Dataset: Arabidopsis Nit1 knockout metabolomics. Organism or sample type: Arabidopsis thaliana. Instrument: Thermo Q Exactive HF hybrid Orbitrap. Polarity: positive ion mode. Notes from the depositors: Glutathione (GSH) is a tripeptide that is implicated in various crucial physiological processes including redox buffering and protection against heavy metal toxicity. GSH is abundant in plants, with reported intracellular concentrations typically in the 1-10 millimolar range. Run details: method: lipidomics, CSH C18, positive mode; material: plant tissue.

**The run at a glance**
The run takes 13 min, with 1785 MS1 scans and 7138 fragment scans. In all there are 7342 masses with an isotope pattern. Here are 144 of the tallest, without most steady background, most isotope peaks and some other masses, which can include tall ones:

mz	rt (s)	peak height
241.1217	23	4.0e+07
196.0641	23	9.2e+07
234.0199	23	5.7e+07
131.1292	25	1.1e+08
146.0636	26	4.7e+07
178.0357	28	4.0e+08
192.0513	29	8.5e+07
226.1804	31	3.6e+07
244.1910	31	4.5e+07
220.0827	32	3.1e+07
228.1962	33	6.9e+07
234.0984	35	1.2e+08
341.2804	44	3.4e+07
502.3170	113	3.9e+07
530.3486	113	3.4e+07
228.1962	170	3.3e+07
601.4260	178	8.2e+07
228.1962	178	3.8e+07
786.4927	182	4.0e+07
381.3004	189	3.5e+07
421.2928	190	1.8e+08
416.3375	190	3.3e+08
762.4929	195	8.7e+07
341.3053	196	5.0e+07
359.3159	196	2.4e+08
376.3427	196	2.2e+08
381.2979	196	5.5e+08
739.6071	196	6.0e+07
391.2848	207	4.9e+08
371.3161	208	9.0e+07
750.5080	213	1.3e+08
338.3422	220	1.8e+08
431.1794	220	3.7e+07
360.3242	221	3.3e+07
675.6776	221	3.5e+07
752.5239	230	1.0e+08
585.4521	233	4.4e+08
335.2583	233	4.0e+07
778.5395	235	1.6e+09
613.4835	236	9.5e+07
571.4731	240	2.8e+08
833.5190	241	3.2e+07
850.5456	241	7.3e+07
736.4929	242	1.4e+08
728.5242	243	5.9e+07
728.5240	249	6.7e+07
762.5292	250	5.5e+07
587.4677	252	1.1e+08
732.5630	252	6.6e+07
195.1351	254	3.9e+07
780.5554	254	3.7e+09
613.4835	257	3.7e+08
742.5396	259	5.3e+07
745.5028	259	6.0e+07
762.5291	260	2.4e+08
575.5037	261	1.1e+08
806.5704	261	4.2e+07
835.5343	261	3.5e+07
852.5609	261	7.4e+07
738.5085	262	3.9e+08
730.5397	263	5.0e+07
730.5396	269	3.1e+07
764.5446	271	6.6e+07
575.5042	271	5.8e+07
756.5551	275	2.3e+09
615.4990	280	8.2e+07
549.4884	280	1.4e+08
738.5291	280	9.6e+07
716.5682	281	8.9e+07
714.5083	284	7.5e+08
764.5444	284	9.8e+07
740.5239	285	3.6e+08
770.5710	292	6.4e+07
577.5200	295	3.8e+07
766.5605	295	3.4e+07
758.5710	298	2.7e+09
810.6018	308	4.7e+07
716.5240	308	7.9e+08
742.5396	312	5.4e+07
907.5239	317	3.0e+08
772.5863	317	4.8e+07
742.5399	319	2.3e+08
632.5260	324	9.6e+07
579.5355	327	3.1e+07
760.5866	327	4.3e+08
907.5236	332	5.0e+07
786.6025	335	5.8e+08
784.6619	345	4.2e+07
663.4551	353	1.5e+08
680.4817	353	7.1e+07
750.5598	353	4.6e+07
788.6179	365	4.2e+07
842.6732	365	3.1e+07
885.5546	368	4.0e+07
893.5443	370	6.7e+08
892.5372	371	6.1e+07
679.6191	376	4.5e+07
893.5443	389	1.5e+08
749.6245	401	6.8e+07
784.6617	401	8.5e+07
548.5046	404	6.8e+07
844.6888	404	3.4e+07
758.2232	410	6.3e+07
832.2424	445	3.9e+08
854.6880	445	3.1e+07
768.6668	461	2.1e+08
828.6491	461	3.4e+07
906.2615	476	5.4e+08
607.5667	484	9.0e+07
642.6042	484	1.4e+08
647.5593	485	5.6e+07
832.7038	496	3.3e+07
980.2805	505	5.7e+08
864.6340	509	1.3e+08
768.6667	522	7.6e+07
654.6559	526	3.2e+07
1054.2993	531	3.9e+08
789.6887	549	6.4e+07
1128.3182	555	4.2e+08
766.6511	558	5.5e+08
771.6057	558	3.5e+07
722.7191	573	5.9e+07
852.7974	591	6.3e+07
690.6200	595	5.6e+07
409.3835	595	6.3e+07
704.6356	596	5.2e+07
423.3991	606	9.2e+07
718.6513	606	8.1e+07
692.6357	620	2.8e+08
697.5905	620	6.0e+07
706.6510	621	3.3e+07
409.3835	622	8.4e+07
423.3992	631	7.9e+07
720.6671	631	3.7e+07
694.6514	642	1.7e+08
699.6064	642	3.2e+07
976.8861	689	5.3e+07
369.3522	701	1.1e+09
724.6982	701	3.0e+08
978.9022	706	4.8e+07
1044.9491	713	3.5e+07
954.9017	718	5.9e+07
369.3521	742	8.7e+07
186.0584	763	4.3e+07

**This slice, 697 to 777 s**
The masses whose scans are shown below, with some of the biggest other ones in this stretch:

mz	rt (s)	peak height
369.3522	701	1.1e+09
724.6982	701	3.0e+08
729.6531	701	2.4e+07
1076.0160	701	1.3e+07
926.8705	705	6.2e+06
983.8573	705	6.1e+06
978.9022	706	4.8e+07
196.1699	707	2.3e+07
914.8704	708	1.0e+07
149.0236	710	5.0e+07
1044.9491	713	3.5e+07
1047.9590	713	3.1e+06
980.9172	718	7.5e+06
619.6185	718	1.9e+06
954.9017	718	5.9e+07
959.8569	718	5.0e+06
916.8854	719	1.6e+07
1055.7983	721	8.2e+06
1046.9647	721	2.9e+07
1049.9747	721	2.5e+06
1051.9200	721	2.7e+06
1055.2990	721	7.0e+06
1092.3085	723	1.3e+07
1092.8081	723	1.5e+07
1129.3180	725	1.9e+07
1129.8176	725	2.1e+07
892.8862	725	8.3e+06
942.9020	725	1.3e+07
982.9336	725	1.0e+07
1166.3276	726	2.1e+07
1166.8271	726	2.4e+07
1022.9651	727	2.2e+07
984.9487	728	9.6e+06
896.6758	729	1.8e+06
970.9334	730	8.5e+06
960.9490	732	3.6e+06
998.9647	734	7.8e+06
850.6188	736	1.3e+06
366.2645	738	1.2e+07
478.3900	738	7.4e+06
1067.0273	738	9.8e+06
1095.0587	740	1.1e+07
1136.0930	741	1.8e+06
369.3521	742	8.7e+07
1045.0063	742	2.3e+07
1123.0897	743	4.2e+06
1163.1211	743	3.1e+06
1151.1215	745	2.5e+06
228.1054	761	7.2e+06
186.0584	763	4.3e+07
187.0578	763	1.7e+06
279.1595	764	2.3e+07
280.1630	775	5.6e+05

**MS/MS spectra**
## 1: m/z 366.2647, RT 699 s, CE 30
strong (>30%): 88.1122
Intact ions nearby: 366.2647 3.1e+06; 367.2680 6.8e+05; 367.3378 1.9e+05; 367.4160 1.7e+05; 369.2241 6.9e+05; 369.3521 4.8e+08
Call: Ion formula C21H36NO4+; adduct and structure open.

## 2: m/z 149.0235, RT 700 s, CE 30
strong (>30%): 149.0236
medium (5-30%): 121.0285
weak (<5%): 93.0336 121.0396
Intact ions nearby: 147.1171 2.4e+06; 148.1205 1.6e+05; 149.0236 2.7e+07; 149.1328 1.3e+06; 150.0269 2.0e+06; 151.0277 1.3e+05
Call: Ion formula C8H5O3+; adduct and structure open.

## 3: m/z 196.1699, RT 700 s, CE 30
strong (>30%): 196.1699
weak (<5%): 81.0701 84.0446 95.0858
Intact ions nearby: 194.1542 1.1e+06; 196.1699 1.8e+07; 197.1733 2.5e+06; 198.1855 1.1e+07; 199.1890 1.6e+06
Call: Fragment formulas: 95.0858 C7H11+, 84.0446 C4H6NO+, 81.0701 C6H9+. Ion formula C12H22NO+; adduct and structure open.

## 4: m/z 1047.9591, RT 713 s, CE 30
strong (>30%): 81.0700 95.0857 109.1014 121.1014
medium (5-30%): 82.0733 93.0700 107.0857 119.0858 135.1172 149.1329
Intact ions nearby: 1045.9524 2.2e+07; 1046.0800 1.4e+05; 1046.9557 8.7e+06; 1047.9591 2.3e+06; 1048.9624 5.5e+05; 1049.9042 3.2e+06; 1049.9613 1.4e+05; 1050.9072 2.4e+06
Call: Low-mass fragments fit 149.1329 C11H17+, 109.1014 C8H13+, 95.0857 C7H11+, 93.0700 C7H9+, 81.0700 C6H9+. No confident formula. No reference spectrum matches.

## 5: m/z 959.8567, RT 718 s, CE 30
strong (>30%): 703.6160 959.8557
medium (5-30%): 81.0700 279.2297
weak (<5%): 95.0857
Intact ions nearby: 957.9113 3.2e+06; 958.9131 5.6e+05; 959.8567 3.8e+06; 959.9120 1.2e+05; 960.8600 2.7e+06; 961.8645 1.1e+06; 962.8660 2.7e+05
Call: Low-mass fragments fit 95.0857 C7H11+, 81.0700 C6H9+. No confident formula. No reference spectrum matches.

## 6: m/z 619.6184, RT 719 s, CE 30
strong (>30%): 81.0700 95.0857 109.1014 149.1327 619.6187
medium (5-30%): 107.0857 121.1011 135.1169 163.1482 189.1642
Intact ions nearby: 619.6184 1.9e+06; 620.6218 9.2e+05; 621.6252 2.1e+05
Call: Formula candidates: C45H79+, score 0.84. If right, neutral C45H78, [M+H]+. If C45H79+: fragments: 149.1327 C11H17+, 109.1014 C8H13+, 95.0857 C7H11+, 81.0700 C6H9+. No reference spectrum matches.

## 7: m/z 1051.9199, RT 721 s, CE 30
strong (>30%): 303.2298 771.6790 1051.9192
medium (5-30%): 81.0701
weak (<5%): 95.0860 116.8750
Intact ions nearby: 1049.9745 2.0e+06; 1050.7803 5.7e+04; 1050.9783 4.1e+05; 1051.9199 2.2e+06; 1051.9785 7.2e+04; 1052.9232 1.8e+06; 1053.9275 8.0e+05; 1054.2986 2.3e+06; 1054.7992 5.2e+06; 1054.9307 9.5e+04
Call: Low-mass fragments fit 95.0860 C7H11+, 81.0701 C6H9+. No confident formula. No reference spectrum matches.

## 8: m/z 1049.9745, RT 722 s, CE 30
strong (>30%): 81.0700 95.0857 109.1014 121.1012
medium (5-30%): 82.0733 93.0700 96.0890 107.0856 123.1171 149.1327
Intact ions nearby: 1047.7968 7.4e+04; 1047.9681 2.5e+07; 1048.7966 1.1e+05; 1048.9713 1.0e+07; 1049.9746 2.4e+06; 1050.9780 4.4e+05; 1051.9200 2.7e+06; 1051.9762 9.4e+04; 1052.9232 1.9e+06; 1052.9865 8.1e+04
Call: Low-mass fragments fit 109.1014 C8H13+, 107.0856 C8H11+, 95.0857 C7H11+, 93.0700 C7H9+, 81.0700 C6H9+. No confident formula. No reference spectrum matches.

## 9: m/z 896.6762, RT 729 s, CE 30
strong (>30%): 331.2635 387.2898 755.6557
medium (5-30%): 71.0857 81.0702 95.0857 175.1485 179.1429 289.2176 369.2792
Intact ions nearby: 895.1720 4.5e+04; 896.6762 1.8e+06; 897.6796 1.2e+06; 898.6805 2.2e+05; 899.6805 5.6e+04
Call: Precursor loses C2H8NO4P to 755.6557. Ion formula probably C51H95NO9P+.

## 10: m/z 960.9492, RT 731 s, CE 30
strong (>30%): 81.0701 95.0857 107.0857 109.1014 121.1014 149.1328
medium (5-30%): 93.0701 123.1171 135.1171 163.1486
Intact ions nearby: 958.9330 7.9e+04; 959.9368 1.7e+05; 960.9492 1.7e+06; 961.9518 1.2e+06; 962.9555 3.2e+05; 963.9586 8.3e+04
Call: Low-mass fragments fit 149.1328 C11H17+, 109.1014 C8H13+, 107.0857 C8H11+, 95.0857 C7H11+, 81.0701 C6H9+. No confident formula. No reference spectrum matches.

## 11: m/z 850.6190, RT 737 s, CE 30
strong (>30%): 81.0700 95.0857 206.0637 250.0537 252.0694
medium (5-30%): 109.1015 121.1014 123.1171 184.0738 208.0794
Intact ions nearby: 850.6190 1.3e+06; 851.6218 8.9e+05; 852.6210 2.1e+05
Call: Low-mass fragments fit 123.1171 C9H15+, 109.1015 C8H13+, 95.0857 C7H11+, 81.0700 C6H9+. No confident formula. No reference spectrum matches.

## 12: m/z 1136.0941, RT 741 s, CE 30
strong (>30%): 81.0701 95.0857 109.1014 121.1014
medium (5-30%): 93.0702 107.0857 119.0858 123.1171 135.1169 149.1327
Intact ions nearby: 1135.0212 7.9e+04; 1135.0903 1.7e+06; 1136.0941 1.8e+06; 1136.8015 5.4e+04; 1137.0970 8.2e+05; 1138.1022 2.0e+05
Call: Low-mass fragments fit 149.1327 C11H17+, 109.1014 C8H13+, 107.0857 C8H11+, 95.0857 C7H11+, 81.0701 C6H9+. No confident formula. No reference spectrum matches.

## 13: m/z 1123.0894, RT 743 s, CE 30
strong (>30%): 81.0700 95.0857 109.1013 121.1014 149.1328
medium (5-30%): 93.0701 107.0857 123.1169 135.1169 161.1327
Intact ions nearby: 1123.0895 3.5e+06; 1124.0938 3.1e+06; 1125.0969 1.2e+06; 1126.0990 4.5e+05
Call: Low-mass fragments fit 149.1328 C11H17+, 109.1013 C8H13+, 107.0857 C8H11+, 95.0857 C7H11+, 81.0700 C6H9+. No confident formula. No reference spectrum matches.

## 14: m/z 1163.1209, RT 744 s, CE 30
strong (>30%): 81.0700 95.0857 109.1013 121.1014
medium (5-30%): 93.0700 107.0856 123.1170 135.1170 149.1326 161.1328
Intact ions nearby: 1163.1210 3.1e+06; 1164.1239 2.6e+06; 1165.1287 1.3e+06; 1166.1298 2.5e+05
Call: Low-mass fragments fit 149.1326 C11H17+, 109.1013 C8H13+, 107.0856 C8H11+, 95.0857 C7H11+, 81.0700 C6H9+. No confident formula. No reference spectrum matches.

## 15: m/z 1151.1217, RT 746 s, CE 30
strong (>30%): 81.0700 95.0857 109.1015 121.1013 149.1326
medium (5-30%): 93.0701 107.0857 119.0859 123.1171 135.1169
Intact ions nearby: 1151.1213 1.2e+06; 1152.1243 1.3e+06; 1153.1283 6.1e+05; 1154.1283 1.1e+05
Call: Low-mass fragments fit 149.1326 C11H17+, 109.1015 C8H13+, 107.0857 C8H11+, 95.0857 C7H11+, 81.0700 C6H9+. No confident formula. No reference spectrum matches.

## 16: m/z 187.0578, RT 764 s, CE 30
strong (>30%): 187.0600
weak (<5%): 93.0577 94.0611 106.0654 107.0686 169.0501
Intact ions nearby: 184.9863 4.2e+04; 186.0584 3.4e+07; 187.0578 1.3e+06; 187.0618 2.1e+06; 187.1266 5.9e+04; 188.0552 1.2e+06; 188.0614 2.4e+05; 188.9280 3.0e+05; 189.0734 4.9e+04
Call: No confident formula. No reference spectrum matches. The spectrum may be mixed.

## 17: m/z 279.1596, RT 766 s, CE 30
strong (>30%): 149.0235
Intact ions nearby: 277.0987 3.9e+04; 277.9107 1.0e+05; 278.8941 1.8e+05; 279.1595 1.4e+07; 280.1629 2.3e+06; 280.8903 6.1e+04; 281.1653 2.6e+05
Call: [M+H]+ of C16H22O4; a weak lead is Dibutyl phthalate, CCCCOC(=O)c1ccccc1C(=O)OCCCC or something close to it. Class: Benzene and substituted derivatives.
Structure candidates for C16H22O4 [M+H]+, most likely first: Dibutyl phthalate, CCCCOC(=O)c1ccccc1C(=O)OCCCC, p=0.48; Diisobutyl phthalate, CC(C)COC(=O)c1ccccc1C(=O)OCC(C)C, p=0.05; Octyl hydrogen phthalate, CCCCCCCCOC(=O)c1ccccc1C(=O)O, p=0.05; Butyl isobutyl phthalate, CCCCOC(=O)c1ccccc1C(=O)OCC(C)C, p=0.04; none of these, p=0.38

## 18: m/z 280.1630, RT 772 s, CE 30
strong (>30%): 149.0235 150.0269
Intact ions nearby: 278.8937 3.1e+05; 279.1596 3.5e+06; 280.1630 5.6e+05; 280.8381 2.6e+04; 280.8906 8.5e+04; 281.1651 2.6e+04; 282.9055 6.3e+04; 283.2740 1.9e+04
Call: [M+H]+ of C16H22O4; a weak lead is Dibutyl phthalate, CCCCOC(=O)c1ccccc1C(=O)OCCCC or something close to it. Class: Benzene and substituted derivatives. What was isolated is the M+1 isotope of that ion.

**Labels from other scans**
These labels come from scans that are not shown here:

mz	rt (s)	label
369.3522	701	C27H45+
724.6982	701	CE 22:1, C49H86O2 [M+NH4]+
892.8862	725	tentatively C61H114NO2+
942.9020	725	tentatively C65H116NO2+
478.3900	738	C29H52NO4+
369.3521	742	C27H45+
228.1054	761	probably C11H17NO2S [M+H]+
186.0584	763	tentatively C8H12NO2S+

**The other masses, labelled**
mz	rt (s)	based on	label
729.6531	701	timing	probably [M+Na]+ of the molecule that gives 724.6982 (CE 22:1)
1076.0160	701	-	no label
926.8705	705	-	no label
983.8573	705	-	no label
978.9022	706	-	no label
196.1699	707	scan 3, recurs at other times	C12H22NO+ (perhaps background, or a peak's tail)
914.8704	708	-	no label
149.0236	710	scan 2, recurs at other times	C8H5O3+ (perhaps background, or a peak's tail)
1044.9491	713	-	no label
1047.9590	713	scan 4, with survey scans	probably an isotope peak of 1044.9491
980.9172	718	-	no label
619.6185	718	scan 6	no label
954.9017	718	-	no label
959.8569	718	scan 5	no label
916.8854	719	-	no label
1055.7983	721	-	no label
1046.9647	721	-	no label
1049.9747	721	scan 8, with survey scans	probably an isotope peak of 1046.9647
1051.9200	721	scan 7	no label
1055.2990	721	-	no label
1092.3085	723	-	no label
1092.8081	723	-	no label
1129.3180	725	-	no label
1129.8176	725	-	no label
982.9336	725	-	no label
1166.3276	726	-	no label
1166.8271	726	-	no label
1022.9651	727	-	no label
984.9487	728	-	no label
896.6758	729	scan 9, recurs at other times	tentatively C51H95NO9P+ (perhaps background, or a peak's tail)
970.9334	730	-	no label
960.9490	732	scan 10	no label
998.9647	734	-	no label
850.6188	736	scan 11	no label
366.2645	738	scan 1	C21H36NO4+
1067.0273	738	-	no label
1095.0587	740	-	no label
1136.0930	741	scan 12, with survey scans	probably an isotope peak of 1135.0896
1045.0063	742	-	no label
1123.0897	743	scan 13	no label
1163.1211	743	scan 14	no label
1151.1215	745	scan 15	no label
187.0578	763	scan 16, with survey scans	probably an isotope peak of 186.0584
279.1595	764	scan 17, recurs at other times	tentatively Dibutyl phthalate or an isomer, C16H22O4 [M+H]+, usually a lab contaminant (perhaps background, or a peak's tail)
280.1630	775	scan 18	perhaps an isotope peak of C16H23O4+

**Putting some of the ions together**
- At 701 s, 2 masses probably come from one molecule, CE 22:1 (C49H86O2): 724.6982 [M+NH4]+ and 729.6531 [M+Na]+.